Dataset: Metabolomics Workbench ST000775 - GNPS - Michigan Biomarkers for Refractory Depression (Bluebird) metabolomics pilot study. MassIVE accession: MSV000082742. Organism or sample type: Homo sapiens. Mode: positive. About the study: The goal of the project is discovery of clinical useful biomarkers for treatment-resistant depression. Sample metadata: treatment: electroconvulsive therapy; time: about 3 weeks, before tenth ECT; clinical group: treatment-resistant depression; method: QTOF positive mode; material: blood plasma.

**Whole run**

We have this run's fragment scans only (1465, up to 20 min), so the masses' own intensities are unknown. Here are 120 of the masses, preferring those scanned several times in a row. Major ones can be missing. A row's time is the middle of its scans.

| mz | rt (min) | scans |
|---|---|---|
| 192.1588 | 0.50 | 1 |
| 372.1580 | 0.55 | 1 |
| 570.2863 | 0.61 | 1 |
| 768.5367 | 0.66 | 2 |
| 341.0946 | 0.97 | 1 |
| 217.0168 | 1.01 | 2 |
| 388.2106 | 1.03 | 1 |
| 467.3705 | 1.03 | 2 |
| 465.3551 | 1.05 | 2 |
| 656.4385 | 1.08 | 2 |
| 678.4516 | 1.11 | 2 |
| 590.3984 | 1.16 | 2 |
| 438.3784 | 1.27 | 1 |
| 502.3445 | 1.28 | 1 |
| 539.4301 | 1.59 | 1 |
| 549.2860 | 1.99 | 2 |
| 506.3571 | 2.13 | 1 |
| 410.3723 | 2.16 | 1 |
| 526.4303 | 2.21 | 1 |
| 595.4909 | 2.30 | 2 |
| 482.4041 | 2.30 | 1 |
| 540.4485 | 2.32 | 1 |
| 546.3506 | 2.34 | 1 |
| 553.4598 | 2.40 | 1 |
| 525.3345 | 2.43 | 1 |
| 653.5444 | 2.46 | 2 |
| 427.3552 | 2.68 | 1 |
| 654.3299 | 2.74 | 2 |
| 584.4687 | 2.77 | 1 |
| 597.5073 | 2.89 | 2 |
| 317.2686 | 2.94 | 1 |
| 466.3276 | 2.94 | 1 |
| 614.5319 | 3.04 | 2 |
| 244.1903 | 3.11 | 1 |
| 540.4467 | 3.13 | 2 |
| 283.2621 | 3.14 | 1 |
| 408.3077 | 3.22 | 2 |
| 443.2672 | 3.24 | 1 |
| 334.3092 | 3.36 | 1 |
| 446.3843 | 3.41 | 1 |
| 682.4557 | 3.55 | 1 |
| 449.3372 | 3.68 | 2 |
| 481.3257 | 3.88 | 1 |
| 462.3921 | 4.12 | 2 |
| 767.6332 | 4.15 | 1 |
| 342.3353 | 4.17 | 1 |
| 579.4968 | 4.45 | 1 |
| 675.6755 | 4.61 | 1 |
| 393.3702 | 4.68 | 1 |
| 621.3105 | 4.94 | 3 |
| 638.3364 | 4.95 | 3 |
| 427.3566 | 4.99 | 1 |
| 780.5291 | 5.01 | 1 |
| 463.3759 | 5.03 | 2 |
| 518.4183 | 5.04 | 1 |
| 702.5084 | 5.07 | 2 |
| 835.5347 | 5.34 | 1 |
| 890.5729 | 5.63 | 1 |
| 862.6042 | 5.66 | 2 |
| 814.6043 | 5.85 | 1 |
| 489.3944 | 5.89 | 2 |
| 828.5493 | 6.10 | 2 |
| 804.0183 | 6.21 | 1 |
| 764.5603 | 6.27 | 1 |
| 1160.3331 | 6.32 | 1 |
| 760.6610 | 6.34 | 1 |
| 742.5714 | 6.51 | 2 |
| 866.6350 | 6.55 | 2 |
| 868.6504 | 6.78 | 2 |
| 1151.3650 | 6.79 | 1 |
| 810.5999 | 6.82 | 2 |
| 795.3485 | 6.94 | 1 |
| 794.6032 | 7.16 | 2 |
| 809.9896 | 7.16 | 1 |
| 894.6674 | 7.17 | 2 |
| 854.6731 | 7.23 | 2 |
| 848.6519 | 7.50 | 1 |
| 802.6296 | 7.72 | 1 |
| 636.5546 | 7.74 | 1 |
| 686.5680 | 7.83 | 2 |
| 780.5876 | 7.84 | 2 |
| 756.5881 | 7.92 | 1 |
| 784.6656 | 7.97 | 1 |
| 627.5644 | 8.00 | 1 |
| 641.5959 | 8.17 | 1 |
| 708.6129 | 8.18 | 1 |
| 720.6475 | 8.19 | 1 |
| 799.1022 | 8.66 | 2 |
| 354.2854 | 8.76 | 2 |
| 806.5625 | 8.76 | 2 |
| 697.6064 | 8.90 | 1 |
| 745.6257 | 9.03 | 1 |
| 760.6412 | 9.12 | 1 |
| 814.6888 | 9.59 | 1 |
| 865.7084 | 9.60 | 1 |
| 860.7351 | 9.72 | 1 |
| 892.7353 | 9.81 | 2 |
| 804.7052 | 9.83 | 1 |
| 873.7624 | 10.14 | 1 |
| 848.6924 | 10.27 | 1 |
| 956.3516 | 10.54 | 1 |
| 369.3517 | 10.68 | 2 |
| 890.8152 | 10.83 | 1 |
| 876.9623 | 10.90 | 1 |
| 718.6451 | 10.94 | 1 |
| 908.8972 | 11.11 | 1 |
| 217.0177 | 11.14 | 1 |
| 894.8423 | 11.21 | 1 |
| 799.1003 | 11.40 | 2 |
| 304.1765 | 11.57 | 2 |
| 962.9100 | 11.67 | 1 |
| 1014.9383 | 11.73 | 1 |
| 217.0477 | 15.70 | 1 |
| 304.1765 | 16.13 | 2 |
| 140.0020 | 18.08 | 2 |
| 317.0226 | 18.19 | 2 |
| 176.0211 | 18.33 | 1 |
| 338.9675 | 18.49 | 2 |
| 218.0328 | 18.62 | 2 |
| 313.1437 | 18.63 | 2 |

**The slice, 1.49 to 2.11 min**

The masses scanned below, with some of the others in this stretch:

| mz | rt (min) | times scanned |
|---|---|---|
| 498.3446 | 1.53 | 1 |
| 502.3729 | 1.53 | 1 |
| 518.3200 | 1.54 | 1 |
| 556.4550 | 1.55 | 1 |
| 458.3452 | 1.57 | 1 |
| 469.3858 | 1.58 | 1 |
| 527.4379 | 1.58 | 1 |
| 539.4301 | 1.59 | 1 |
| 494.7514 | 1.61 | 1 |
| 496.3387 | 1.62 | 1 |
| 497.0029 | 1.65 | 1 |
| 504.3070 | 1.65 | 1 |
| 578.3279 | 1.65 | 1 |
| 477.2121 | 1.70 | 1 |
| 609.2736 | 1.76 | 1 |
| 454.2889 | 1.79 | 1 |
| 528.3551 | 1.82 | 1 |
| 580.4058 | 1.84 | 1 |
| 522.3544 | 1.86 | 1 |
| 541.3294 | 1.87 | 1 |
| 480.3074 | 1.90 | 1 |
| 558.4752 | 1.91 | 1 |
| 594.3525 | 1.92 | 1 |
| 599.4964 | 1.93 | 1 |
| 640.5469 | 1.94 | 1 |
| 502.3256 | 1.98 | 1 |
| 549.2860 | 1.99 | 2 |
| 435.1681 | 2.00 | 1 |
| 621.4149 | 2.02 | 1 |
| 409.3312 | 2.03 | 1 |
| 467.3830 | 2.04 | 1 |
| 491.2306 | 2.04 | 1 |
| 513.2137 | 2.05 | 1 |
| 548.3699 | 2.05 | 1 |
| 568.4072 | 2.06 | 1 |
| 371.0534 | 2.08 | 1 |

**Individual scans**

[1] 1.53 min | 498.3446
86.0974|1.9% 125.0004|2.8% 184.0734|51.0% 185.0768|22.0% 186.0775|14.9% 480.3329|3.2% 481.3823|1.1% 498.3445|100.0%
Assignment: Best ion formula, uncertain: C24H51NO7P+. The selected precursor is its M+2 isotope peak. Estimated probability 0.60.

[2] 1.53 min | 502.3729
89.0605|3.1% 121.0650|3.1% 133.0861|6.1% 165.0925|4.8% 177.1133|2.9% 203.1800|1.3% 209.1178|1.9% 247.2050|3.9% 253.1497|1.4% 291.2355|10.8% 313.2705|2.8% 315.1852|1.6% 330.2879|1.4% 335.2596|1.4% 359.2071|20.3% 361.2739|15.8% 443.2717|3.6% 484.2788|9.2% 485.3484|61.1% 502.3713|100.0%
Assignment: Ion C27H52NO7+, likely [M+NH4]+ of C27H48O7; structure open. Estimated probability 0.88. Class: Benzene and substituted derivatives.
Ranked candidates for C27H48O7 [M+NH4]+:
  CCCCCCC(C)(C)c1ccc(OCCOCCOCCOCCOCCOCCO)cc1: 0.13
  CCCCCCCCCc1ccc(OCCOCCOCCOCCOCCOCCO)cc1: 0.12
  not listed: 0.75
Peak formulas, by exact mass:
  502.3713: precursor
  485.3484: C27H49O7+ (NH3 lost)
  359.2071: C18H31O7+
  247.2050: C17H27O+
  165.0925: C10H13O2+
  121.0650: C8H9O+

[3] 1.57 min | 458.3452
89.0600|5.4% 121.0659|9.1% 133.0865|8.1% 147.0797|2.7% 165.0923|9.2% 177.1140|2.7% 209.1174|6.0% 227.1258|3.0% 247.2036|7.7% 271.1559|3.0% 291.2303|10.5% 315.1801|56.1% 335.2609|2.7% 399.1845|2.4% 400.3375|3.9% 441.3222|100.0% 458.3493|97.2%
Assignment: Ion C25H48NO6+, likely [M+NH4]+ of C25H44O6; structure open. Estimated probability 0.99. Class: Benzene and substituted derivatives.
Ranked candidates for C25H44O6 [M+NH4]+:
  CCCCCCC(C)(C)c1ccc(OCCOCCOCCOCCOCCO)cc1: 0.50
  CCCCCCCCCc1ccc(OCCOCCOCCOCCOCCO)cc1: 0.06
  CCC(C)CCC(CC)c1ccc(OCCOCCOCCOCCOCCO)cc1: 0.04
  CCCCCC(C)(CC)c1ccc(OCCOCCOCCOCCOCCO)cc1: 0.04
  not listed: 0.36
Peak formulas, by exact mass:
  458.3493: precursor
  441.3222: C25H45O6+ (NH3 lost)
  315.1801: C16H27O6+
  209.1174: C12H17O3+
  165.0923: C10H13O2+
  121.0659: C8H9O+

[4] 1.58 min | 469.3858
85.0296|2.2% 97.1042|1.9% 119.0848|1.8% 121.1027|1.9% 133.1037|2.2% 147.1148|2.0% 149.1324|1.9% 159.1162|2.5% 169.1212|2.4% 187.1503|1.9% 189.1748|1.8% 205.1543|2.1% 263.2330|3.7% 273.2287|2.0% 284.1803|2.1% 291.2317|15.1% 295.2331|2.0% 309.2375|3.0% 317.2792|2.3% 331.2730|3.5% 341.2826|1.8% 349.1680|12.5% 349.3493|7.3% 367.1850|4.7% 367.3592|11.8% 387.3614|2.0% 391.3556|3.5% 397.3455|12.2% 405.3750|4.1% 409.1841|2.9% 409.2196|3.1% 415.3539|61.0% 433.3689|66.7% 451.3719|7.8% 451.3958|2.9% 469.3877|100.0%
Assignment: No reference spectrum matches. No formula scored well. Losses from the precursor: 2 H2O to 433.3689.

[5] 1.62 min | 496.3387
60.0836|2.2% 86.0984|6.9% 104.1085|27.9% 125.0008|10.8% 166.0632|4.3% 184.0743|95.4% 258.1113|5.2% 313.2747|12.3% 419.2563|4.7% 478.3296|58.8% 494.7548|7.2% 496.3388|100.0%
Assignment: [M+H]+ of LPC 16:0, C24H50NO7P (rule-based lipid annotation).
Peak formulas, by exact mass:
  496.3388: precursor
  478.3296: C24H49NO6P+ (H2O lost)
  419.2563: C21H40O6P+
  313.2747: C19H37O3+
  258.1113: C8H21NO6P+
  184.0743: C5H15NO4P+
  166.0632: C5H13NO3P+
  125.0008: C2H6O4P+

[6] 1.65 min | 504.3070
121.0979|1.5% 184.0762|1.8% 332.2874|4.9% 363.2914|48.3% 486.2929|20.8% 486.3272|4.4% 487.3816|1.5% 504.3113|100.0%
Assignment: Level 3: LPE 20:3 | C25H46NO7P | [M+H]+.
Peak formulas, by exact mass:
  504.3113: precursor
  363.2914: C23H39O3+

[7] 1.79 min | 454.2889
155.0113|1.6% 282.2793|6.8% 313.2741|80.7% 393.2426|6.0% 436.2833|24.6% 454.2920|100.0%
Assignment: Fragments are those of a lysophosphatidylethanolamine. Mass fits LPE 16:0, C21H44NO7P, as [M+H]+.
Peak formulas, by exact mass:
  454.2920: precursor
  436.2833: C21H43NO6P+ (H2O lost)
  393.2426: C19H38O6P+ (C2H7NO lost)
  313.2741: C19H37O3+
  282.2793: C18H36NO+

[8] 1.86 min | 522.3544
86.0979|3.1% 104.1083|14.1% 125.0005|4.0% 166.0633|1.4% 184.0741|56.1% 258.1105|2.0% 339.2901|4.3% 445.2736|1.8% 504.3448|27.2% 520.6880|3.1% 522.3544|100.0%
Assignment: lysophosphatidylcholine; LPC 18:1; C26H52NO7P; [M+H]+. The chain is known only by its carbons and double bonds.
Peak formulas, by exact mass:
  522.3544: precursor
  504.3448: C26H51NO6P+ (H2O lost)
  339.2901: C21H39O3+
  184.0741: C5H15NO4P+
  125.0005: C2H6O4P+
  104.1083: C5H14NO+

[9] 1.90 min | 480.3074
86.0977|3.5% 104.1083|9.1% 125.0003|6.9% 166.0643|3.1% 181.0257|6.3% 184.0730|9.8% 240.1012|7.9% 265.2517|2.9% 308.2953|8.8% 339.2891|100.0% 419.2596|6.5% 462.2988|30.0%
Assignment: The ion is C23H47NO7P+. Estimated probability 1.00. Class: Glycerophospholipids.
Peak formulas, by exact mass:
  462.2988: C23H45NO6P+ (H2O lost)
  419.2596: C21H40O6P+ (C2H7NO lost)
  339.2891: C21H39O3+
  308.2953: C20H38NO+
  184.0730: C5H15NO4P+
  181.0257: C5H10O5P+
  125.0003: C2H6O4P+
  104.1083: C5H14NO+

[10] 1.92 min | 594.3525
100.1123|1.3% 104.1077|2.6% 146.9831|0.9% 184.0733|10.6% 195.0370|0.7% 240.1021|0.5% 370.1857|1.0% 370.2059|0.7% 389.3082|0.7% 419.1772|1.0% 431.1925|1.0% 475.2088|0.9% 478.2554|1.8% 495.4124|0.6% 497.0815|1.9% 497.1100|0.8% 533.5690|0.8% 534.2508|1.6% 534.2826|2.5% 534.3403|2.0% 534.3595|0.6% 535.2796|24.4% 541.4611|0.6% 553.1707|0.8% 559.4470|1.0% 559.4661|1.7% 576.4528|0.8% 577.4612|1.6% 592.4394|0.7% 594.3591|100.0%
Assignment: Probably LPC 22:4, C30H54NO7P, as [M+Na]+. Estimated probability 0.85.
Peak formulas, by exact mass:
  594.3591: precursor
  535.2796: C27H45NaO7P+ (C3H9N lost)
  104.1077: C5H14NO+
  100.1123: C6H14N+

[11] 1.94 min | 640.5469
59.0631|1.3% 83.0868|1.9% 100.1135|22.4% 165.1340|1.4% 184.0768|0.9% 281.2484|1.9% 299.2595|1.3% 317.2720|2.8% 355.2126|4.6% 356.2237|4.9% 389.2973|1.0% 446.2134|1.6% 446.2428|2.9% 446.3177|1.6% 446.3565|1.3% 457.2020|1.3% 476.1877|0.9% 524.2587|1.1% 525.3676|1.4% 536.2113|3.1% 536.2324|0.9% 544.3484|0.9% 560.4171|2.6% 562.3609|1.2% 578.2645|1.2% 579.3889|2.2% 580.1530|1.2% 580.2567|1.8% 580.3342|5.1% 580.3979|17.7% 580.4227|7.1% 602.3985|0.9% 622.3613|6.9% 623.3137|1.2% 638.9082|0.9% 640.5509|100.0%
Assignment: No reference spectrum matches. No formula scored well. By mass alone: 100.1135 C6H14N+, 83.0868 C6H11+.

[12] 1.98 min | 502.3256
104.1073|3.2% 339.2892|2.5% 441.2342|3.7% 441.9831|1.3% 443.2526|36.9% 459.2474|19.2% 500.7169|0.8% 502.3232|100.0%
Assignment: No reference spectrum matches. No formula scored well. Losses from the precursor: C3H9N to 443.2526. By mass alone: 104.1073 C5H14NO+.

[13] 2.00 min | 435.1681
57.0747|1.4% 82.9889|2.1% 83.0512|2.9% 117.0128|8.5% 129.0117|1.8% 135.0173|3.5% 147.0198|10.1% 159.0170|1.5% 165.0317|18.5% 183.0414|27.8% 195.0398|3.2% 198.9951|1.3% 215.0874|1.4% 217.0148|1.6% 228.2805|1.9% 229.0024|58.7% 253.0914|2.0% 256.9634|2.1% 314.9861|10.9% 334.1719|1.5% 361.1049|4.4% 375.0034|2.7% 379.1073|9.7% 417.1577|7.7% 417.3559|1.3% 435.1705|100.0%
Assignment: Ion C19H33O7P2+, likely [M+H]+ of C19H32O7P2; structure open. Estimated probability 0.92.
Ranked candidates for C19H32O7P2 [M+H]+:
  CC(C)(C)c1ccc(OP2OCC(CO)(COP(O)O)CO2)c(C(C)(C)C)c1 (in silico): 0.20
  not listed: 0.80
Peak formulas, by exact mass:
  435.1705: precursor
  417.1577: C19H31O6P2+ (H2O lost)
  379.1073: C15H25O7P2+ (C4H8 lost)
  229.0024: C5H11O6P2+
  165.0317: C5H10O4P+

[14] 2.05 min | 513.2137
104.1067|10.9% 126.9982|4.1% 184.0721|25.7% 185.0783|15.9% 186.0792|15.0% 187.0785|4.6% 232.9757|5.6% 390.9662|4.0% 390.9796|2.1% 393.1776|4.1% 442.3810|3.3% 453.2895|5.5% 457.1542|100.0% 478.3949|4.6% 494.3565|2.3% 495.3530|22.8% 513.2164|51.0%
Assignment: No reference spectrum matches. No formula scored well. Losses from the precursor: C4H8 to 457.1542. By mass alone: 104.1067 C5H14NO+.

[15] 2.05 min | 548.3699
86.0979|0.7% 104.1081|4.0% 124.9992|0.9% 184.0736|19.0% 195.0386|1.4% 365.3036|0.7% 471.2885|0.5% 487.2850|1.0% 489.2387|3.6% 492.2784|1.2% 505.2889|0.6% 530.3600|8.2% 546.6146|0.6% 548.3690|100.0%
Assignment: Lipid: LPC 20:2 (C28H54NO7P, [M+H]+).
Peak formulas, by exact mass:
  548.3690: precursor
  530.3600: C28H53NO6P+ (H2O lost)
  184.0736: C5H15NO4P+
  124.9992: C2H6O4P+
  104.1081: C5H14NO+

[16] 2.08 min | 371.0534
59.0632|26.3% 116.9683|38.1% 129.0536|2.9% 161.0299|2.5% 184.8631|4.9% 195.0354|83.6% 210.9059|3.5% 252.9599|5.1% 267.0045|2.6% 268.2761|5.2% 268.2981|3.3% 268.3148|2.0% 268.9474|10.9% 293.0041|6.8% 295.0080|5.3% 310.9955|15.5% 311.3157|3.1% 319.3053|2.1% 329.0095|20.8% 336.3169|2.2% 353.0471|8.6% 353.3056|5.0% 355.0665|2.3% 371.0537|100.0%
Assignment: Reads as metal adduct ion. Estimated probability 0.78.

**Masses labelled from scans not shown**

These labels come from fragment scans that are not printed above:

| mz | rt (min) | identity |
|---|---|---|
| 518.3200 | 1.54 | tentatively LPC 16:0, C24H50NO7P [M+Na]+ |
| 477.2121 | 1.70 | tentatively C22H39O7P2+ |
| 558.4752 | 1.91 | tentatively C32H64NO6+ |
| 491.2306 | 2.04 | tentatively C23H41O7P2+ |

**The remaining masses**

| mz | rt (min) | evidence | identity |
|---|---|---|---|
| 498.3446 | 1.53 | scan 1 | perhaps an isotope peak of C24H51NO7P+ |
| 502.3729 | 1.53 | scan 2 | probably C27H48O7 [M+NH4]+ |
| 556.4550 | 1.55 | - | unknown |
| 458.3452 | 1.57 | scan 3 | probably C25H44O6 [M+NH4]+ |
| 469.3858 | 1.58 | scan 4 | unknown |
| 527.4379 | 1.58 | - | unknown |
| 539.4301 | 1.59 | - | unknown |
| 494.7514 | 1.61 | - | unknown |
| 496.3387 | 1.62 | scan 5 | LPC 16:0, C24H50NO7P [M+H]+ |
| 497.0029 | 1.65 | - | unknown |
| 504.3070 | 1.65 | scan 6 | LPE 20:3, C25H46NO7P [M+H]+ |
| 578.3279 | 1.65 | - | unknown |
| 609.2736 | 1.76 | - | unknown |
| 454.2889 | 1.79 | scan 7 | LPE 16:0, C21H44NO7P [M+H]+ |
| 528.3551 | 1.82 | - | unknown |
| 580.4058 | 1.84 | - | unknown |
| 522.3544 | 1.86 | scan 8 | LPC 18:1, C26H52NO7P [M+H]+ |
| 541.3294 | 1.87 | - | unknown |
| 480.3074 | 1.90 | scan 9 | C23H47NO7P+ |
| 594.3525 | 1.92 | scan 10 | likely LPC 22:4, C30H54NO7P [M+Na]+ |
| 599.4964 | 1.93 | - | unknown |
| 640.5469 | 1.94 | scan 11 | unknown |
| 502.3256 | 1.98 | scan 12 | unknown |
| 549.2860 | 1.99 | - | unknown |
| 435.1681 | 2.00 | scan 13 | probably C19H32O7P2 [M+H]+ |
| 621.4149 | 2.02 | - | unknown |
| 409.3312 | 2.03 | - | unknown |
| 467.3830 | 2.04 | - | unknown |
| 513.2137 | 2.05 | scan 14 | unknown |
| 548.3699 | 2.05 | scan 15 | LPC 20:2, C28H54NO7P [M+H]+ |
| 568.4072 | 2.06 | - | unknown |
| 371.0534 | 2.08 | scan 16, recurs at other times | probably a metal adduct ion (perhaps background, or a peak's tail) |